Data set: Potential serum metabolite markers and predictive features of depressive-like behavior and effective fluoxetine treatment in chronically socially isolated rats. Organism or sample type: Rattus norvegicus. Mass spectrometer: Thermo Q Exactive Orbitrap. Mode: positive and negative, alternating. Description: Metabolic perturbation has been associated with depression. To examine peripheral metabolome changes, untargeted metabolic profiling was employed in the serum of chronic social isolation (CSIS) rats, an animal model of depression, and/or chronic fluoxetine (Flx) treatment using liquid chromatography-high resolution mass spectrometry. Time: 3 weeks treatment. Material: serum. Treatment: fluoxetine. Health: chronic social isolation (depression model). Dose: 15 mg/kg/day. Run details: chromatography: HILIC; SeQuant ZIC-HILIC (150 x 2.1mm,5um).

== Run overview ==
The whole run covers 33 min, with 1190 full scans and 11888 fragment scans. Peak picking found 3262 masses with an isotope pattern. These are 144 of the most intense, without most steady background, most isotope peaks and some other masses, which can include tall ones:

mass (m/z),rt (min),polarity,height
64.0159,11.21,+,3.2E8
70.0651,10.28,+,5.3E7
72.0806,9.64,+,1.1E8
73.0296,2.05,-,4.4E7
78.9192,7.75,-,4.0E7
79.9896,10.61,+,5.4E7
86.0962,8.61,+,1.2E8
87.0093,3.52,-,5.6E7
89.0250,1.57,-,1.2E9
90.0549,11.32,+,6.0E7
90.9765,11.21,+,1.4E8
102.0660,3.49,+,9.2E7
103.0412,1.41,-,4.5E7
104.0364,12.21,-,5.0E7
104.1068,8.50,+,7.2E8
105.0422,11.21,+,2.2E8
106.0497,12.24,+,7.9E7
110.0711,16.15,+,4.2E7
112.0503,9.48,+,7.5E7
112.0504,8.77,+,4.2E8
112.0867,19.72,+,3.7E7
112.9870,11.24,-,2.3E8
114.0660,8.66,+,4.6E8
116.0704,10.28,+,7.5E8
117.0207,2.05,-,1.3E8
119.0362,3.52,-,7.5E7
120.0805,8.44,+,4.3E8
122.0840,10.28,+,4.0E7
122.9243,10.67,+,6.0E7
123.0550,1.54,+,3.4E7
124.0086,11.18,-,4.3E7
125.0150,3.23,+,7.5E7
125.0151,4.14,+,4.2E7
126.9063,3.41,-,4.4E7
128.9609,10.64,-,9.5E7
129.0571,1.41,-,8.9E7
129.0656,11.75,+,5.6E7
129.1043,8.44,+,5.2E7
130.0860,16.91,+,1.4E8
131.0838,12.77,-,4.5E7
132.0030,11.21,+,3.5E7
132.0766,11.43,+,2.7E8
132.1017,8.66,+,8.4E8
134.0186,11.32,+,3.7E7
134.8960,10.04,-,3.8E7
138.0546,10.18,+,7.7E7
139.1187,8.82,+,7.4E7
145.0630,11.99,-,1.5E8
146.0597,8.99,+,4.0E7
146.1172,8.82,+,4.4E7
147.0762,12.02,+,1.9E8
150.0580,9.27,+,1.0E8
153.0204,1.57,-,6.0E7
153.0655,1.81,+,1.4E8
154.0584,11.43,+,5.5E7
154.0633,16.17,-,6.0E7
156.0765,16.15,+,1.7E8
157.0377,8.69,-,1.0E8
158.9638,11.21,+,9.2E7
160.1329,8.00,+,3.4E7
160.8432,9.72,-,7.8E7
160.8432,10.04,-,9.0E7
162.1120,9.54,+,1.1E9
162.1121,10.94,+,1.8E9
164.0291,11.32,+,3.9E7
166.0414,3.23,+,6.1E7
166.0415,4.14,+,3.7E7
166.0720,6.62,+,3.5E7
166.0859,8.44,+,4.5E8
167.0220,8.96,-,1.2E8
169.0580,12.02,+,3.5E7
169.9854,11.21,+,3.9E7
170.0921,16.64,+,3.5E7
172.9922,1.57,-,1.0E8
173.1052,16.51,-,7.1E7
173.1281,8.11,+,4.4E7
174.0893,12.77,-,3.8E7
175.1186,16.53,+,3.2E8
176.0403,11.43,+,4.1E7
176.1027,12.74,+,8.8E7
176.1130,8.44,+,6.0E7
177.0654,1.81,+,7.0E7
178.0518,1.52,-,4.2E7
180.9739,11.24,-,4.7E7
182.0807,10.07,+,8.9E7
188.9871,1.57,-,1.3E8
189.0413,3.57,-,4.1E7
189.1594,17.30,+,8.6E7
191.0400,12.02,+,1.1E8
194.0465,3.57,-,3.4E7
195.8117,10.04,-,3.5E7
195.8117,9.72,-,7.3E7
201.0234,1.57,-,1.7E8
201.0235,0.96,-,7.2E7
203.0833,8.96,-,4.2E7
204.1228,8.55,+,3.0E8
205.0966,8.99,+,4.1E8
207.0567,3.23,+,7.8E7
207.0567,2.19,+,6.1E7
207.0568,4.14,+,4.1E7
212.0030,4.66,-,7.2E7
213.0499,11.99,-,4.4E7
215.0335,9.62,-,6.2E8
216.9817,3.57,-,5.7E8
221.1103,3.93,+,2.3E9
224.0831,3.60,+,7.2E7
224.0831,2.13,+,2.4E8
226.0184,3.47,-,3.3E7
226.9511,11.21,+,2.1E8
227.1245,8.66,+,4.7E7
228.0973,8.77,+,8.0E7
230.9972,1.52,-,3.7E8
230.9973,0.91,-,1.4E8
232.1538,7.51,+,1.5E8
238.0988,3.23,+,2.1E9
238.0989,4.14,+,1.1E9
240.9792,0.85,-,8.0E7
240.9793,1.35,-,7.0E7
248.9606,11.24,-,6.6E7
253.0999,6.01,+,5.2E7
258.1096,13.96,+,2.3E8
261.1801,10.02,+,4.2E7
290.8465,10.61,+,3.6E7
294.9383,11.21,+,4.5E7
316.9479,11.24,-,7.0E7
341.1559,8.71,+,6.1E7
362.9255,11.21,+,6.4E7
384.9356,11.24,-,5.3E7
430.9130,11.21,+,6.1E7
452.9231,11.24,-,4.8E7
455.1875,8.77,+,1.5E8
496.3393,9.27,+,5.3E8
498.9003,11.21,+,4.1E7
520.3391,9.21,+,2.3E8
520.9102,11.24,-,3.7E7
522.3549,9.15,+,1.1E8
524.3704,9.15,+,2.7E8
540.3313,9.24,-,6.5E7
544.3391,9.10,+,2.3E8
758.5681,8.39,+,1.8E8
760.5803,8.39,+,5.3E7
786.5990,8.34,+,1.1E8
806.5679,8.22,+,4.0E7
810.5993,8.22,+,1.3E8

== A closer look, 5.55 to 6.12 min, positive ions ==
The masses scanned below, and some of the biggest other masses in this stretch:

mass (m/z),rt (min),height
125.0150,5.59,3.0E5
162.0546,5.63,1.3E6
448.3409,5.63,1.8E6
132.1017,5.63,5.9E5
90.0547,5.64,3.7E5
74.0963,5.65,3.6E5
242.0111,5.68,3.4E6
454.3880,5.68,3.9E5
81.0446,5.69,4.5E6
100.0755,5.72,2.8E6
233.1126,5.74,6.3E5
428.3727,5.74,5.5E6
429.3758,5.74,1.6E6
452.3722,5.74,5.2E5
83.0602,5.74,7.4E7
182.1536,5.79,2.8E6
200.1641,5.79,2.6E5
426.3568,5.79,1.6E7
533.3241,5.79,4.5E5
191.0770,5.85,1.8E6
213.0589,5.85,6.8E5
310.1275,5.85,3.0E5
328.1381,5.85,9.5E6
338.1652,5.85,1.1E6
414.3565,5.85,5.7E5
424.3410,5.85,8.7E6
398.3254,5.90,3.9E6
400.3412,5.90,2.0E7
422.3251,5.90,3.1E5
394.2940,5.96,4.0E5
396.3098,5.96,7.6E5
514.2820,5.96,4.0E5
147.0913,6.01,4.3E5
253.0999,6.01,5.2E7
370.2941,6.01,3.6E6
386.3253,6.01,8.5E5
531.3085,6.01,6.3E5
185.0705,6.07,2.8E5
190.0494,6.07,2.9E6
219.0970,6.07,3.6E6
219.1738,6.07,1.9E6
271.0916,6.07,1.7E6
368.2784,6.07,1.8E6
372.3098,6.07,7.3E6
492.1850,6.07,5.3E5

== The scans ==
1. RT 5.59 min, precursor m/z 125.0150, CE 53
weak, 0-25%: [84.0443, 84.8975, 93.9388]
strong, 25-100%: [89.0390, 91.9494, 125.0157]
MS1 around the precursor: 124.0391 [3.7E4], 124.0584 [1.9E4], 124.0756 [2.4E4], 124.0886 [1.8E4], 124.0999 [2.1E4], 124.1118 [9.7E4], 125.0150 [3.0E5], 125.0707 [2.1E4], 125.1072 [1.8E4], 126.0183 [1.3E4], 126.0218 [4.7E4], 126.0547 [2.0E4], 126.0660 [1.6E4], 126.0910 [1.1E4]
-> Composition C7H6Cl+; not identified further. Possibly formed in the source.

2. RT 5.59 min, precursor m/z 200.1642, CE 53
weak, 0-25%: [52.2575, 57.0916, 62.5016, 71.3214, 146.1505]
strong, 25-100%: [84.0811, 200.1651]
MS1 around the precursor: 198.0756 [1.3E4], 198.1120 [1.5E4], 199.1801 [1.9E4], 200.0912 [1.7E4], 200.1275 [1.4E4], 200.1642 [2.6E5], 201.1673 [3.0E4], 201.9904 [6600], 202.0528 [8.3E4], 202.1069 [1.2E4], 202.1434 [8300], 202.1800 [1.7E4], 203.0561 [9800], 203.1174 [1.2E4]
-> Composition C11H22NO2+; not identified further. This scan alone may not settle the call.

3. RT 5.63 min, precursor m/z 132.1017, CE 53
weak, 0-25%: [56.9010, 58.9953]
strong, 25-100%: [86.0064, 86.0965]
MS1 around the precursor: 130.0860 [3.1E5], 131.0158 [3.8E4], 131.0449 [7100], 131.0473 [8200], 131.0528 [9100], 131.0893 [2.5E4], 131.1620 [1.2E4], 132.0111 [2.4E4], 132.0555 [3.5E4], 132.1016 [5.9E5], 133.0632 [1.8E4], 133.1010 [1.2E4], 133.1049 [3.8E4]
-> Likely formula C6H13NO2 ([M+H]+, ion C6H14NO2+). Confidence 0.77. Class: Carboxylic acids and derivatives.
Possible structures for C6H13NO2 [M+H]+ (probability): Isoleucine, CCC(C)C(N)C(=O)O: 0.27 | Leucine, CC(C)CC(N)C(=O)O: 0.05 | other: 0.68
Peak formulas, by exact mass: 86.0965 C5H12N+ loss of CH2O2

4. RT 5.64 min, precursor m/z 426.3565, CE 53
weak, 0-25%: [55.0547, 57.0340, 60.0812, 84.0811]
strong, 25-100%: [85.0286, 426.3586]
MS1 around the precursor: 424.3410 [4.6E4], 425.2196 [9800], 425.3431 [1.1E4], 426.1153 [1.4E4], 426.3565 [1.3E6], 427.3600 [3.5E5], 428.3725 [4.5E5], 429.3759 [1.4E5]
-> Lipid CAR 18:1 (C25H47NO4, [M+H]+), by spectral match. The chain is known only by its carbons and double bonds.
Peak formulas, by exact mass: 55.0547 C4H7+ | 57.0340 C3H5O+ | 60.0812 C3H10N+ | 85.0286 C4H5O2+ | 426.3586 C25H48NO4+ (precursor)

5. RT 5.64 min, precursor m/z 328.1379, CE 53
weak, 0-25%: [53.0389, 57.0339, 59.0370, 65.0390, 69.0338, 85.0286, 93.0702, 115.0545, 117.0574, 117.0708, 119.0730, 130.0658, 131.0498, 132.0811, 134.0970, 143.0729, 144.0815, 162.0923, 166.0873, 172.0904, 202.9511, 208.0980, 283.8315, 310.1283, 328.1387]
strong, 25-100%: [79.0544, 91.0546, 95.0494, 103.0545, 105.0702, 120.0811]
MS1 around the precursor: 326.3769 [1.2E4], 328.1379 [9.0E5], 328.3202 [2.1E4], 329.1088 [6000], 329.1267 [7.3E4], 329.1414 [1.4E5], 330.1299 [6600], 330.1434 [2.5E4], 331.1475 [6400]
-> Likely formula C15H21NO7 ([M+H]+, ion C15H22NO7+). Confidence 0.99.
Possible structures for C15H21NO7 [M+H]+ (probability): O=CC(NC(Cc1ccccc1)C(=O)O)C(O)C(O)C(O)CO: 0.13 | O=C(O)C(Cc1ccccc1)NC1OC(CO)C(O)C(O)C1O (in silico): 0.05 | other: 0.82
Peak formulas, by exact mass: 53.0389 C4H5+ | 57.0339 C3H5O+ | 65.0390 C5H5+ | 69.0338 C4H5O+ | 79.0544 C6H7+ | 85.0286 C4H5O2+ | 91.0546 C7H7+ | 93.0702 C7H9+ | 95.0494 C6H7O+ | 103.0545 C8H7+ | 105.0702 C8H9+ | 115.0545 C9H7+ | 117.0574 C8H7N+• | 117.0708 C9H9+ | 120.0811 C8H10N+ | 130.0658 C9H8N+ | 131.0498 C9H7O+ | 132.0811 C9H10N+ | 134.0970 C9H12N+ | 144.0815 C10H10N+ | 162.0923 C10H12NO+ | 166.0873 C9H12NO2+ | 208.0980 C11H14NO3+ | 328.1387 C15H22NO7+ (precursor)

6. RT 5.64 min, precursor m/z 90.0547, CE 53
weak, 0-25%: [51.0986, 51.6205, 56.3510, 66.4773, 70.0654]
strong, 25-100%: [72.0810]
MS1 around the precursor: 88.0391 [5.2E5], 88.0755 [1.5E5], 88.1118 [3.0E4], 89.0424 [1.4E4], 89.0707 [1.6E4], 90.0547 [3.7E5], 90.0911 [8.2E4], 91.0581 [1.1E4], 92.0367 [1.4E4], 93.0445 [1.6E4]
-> Composition C3H8NO2+; not identified further. Much of the strong signal is not assigned to this ion.

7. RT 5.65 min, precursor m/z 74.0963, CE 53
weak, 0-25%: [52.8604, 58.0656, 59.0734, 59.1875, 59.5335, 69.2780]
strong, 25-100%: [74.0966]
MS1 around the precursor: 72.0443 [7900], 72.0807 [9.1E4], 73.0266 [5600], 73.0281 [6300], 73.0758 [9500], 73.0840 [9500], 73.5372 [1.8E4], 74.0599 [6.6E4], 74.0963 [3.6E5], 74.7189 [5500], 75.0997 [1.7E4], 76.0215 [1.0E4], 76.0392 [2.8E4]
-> Composition C4H12N+; not identified further. Confidence 1.00. Class: Organonitrogen compounds.
Peak formulas, by exact mass: 58.0656 C3H8N+ loss of CH4 | 74.0966 C4H12N+ (precursor)

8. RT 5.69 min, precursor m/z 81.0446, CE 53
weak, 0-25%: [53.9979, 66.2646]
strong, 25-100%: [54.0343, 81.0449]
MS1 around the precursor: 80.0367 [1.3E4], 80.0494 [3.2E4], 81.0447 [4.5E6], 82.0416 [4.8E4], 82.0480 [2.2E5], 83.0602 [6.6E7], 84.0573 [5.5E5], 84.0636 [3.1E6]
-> Likely formula C4H4N2 ([M+H]+, ion C4H5N2+). Confidence 0.88.
Possible structures for C4H4N2 [M+H]+ (probability): Pyrimidine, c1cncnc1: 0.29 | Pyridazine, c1ccnnc1: 0.07 | Pyrazine, c1cnccn1: 0.07 | other: 0.57
Peak formulas, by exact mass: 54.0343 C3H4N+ loss of HCN | 81.0449 C4H5N2+ (precursor)

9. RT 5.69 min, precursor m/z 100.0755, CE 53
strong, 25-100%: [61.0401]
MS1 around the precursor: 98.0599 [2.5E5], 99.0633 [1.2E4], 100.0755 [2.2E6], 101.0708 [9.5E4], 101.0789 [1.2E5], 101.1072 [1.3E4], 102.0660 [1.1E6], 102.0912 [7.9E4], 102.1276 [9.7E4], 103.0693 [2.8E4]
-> Ion formula probably C5H10NO+. Much of the strong signal is not assigned to this ion.

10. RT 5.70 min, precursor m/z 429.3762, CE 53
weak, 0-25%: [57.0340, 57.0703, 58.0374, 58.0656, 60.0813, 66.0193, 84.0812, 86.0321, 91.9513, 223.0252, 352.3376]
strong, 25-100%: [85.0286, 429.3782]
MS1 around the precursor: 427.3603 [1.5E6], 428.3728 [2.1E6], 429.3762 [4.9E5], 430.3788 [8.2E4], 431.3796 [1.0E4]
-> Formula: undetermined. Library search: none.

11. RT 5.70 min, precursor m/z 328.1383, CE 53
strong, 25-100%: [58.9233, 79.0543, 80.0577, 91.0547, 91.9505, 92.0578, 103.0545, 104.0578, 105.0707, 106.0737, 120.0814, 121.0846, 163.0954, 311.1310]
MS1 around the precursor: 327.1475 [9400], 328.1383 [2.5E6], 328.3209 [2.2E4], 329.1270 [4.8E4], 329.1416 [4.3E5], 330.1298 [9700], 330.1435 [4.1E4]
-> Ion formula probably C15H22NO7+.

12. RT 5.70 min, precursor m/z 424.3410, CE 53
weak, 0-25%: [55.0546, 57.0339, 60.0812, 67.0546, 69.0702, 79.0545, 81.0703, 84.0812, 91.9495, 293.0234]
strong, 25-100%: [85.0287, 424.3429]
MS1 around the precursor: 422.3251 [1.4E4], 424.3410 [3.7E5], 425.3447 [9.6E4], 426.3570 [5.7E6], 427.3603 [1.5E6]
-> Composition C25H46NO4+; not identified further. Confidence 1.00. Class: Fatty Acyls.
Peak formulas, by exact mass: 55.0546 C4H7+ | 57.0339 C3H5O+ | 60.0812 C3H10N+ | 67.0546 C5H7+ | 69.0702 C5H9+ | 79.0545 C6H7+ | 81.0703 C6H9+ | 84.0812 C5H10N+ | 85.0287 C4H5O2+ | 424.3429 C25H46NO4+ (precursor)

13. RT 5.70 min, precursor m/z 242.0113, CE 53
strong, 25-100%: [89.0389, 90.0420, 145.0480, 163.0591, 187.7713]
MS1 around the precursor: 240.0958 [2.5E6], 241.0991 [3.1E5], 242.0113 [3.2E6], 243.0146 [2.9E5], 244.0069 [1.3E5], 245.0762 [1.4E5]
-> Composition C9H8NO5S+; not identified further. This scan alone may not settle the call. Much of the strong signal is not assigned to this ion.

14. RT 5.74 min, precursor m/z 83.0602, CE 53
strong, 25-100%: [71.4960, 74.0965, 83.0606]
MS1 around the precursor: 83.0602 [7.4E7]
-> Composition C4H7N2+; not identified further. This scan alone may not settle the call.

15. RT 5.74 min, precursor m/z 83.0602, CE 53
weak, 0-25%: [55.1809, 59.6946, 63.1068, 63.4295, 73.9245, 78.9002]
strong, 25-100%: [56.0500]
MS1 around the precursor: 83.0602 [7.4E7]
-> Likely formula C4H6N2 ([M+H]+, ion C4H7N2+).

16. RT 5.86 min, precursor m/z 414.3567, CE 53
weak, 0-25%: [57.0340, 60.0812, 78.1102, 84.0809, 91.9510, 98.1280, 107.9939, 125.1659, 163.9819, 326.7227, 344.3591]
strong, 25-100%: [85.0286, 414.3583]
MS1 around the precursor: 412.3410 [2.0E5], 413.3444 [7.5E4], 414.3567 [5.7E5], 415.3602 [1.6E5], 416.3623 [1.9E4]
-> Composition C24H48NO4+; not identified further. Confidence 1.00. Class: Fatty Acyls.
Peak formulas, by exact mass: 57.0340 C3H5O+ | 60.0812 C3H10N+ | 84.0809 C5H10N+ | 85.0286 C4H5O2+ | 414.3583 C24H48NO4+ (precursor)

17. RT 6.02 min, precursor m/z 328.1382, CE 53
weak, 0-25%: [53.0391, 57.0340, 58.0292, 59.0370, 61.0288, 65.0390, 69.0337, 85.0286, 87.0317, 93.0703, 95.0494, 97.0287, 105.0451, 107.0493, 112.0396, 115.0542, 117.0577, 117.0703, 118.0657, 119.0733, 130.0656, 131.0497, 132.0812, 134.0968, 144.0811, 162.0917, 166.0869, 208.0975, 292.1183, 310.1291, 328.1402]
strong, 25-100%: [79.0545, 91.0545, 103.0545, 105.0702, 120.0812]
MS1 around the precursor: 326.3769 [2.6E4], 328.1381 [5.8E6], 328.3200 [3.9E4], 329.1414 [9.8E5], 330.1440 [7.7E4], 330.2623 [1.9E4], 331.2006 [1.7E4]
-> Likely formula C15H21NO7 ([M+H]+, ion C15H22NO7+). Confidence 0.99.
Possible structures for C15H21NO7 [M+H]+ (probability): O=CC(NC(Cc1ccccc1)C(=O)O)C(O)C(O)C(O)CO: 0.13 | O=C(O)C(Cc1ccccc1)NC1OC(CO)C(O)C(O)C1O (in silico): 0.05 | other: 0.82
Peak formulas, by exact mass: 53.0391 C4H5+ | 57.0340 C3H5O+ | 58.0292 C2H4NO+ | 61.0288 C2H5O2+ | 65.0390 C5H5+ | 69.0337 C4H5O+ | 79.0545 C6H7+ | 85.0286 C4H5O2+ | 91.0545 C7H7+ | 93.0703 C7H9+ | 95.0494 C6H7O+ | 97.0287 C5H5O2+ | 103.0545 C8H7+ | 105.0702 C8H9+ | 107.0493 C7H7O+ | 112.0396 C5H6NO2+ | 115.0542 C9H7+ | 117.0703 C9H9+ | 118.0657 C8H8N+ | 120.0812 C8H10N+ | 130.0656 C9H8N+ | 131.0497 C9H7O+ | 132.0812 C9H10N+ | 134.0968 C9H12N+ | 144.0811 C10H10N+ | 162.0917 C10H12NO+ | 166.0869 C9H12NO2+ | 208.0975 C11H14NO3+ | 292.1183 C15H18NO5+ loss of 2 H2O | 310.1291 C15H20NO6+ loss of H2O | 328.1402 C15H22NO7+ (precursor)

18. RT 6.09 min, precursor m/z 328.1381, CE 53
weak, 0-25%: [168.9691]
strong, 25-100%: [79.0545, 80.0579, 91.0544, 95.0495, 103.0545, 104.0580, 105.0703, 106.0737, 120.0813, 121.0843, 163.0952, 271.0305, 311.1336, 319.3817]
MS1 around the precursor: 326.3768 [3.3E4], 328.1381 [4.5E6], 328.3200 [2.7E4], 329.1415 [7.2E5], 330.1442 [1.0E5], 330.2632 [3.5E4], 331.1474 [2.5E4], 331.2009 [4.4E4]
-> Ion formula probably C15H22NO7+.

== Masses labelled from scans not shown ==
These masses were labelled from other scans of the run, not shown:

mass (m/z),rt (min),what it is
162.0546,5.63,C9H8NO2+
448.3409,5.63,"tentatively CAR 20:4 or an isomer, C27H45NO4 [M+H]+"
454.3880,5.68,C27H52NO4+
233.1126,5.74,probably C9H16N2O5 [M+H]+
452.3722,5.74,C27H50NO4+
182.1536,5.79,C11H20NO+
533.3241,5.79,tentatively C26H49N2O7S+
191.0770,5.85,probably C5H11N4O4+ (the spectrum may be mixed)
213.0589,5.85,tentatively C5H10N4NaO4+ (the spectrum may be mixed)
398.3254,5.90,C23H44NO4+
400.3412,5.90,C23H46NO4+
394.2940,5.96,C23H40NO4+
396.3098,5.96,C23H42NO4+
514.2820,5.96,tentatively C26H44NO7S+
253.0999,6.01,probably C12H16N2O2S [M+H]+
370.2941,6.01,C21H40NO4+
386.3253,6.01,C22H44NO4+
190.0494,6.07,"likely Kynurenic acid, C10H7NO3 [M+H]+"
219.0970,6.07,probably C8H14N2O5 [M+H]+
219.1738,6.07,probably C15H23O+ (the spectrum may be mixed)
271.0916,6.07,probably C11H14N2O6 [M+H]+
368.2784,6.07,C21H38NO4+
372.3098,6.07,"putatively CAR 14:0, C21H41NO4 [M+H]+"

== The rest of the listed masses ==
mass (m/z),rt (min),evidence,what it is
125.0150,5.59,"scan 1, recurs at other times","probably C7H6Cl+ (perhaps background, or a peak's tail)"
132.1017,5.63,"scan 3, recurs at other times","probably C6H13NO2 [M+H]+ (perhaps background, or a peak's tail)"
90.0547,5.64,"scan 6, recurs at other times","probably C3H8NO2+ (the spectrum may be mixed) (perhaps background, or a peak's tail)"
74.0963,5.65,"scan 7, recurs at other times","C4H12N+ (perhaps background, or a peak's tail)"
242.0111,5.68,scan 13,probably C9H8NO5S+ (the spectrum may be mixed)
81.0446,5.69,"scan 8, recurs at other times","probably C4H4N2 [M+H]+ (perhaps background, or a peak's tail)"
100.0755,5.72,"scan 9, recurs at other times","tentatively C5H10NO+ (the spectrum may be mixed) (perhaps background, or a peak's tail)"
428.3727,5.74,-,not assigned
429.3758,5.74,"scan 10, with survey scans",probably an isotope peak of 428.3727
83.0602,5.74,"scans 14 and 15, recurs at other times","probably C4H6N2 [M+H]+ (perhaps background, or a peak's tail)"
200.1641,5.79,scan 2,probably C11H22NO2+
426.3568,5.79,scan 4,"putatively CAR 18:1, C25H47NO4 [M+H]+"
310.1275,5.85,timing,probably [M+H-H2O]+ of the molecule that gives 328.1381 (C15H21NO7)
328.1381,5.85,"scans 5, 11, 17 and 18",probably C15H21NO7 [M+H]+
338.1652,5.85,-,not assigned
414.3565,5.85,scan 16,C24H48NO4+
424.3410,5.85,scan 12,C25H46NO4+
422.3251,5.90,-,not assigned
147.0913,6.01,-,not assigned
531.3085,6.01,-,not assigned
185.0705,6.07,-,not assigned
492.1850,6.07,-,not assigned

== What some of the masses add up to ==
- At 5.85 min, 2 masses probably come from one molecule, C15H21NO7: 328.1381 [M+H]+ and 310.1275 [M+H-H2O]+.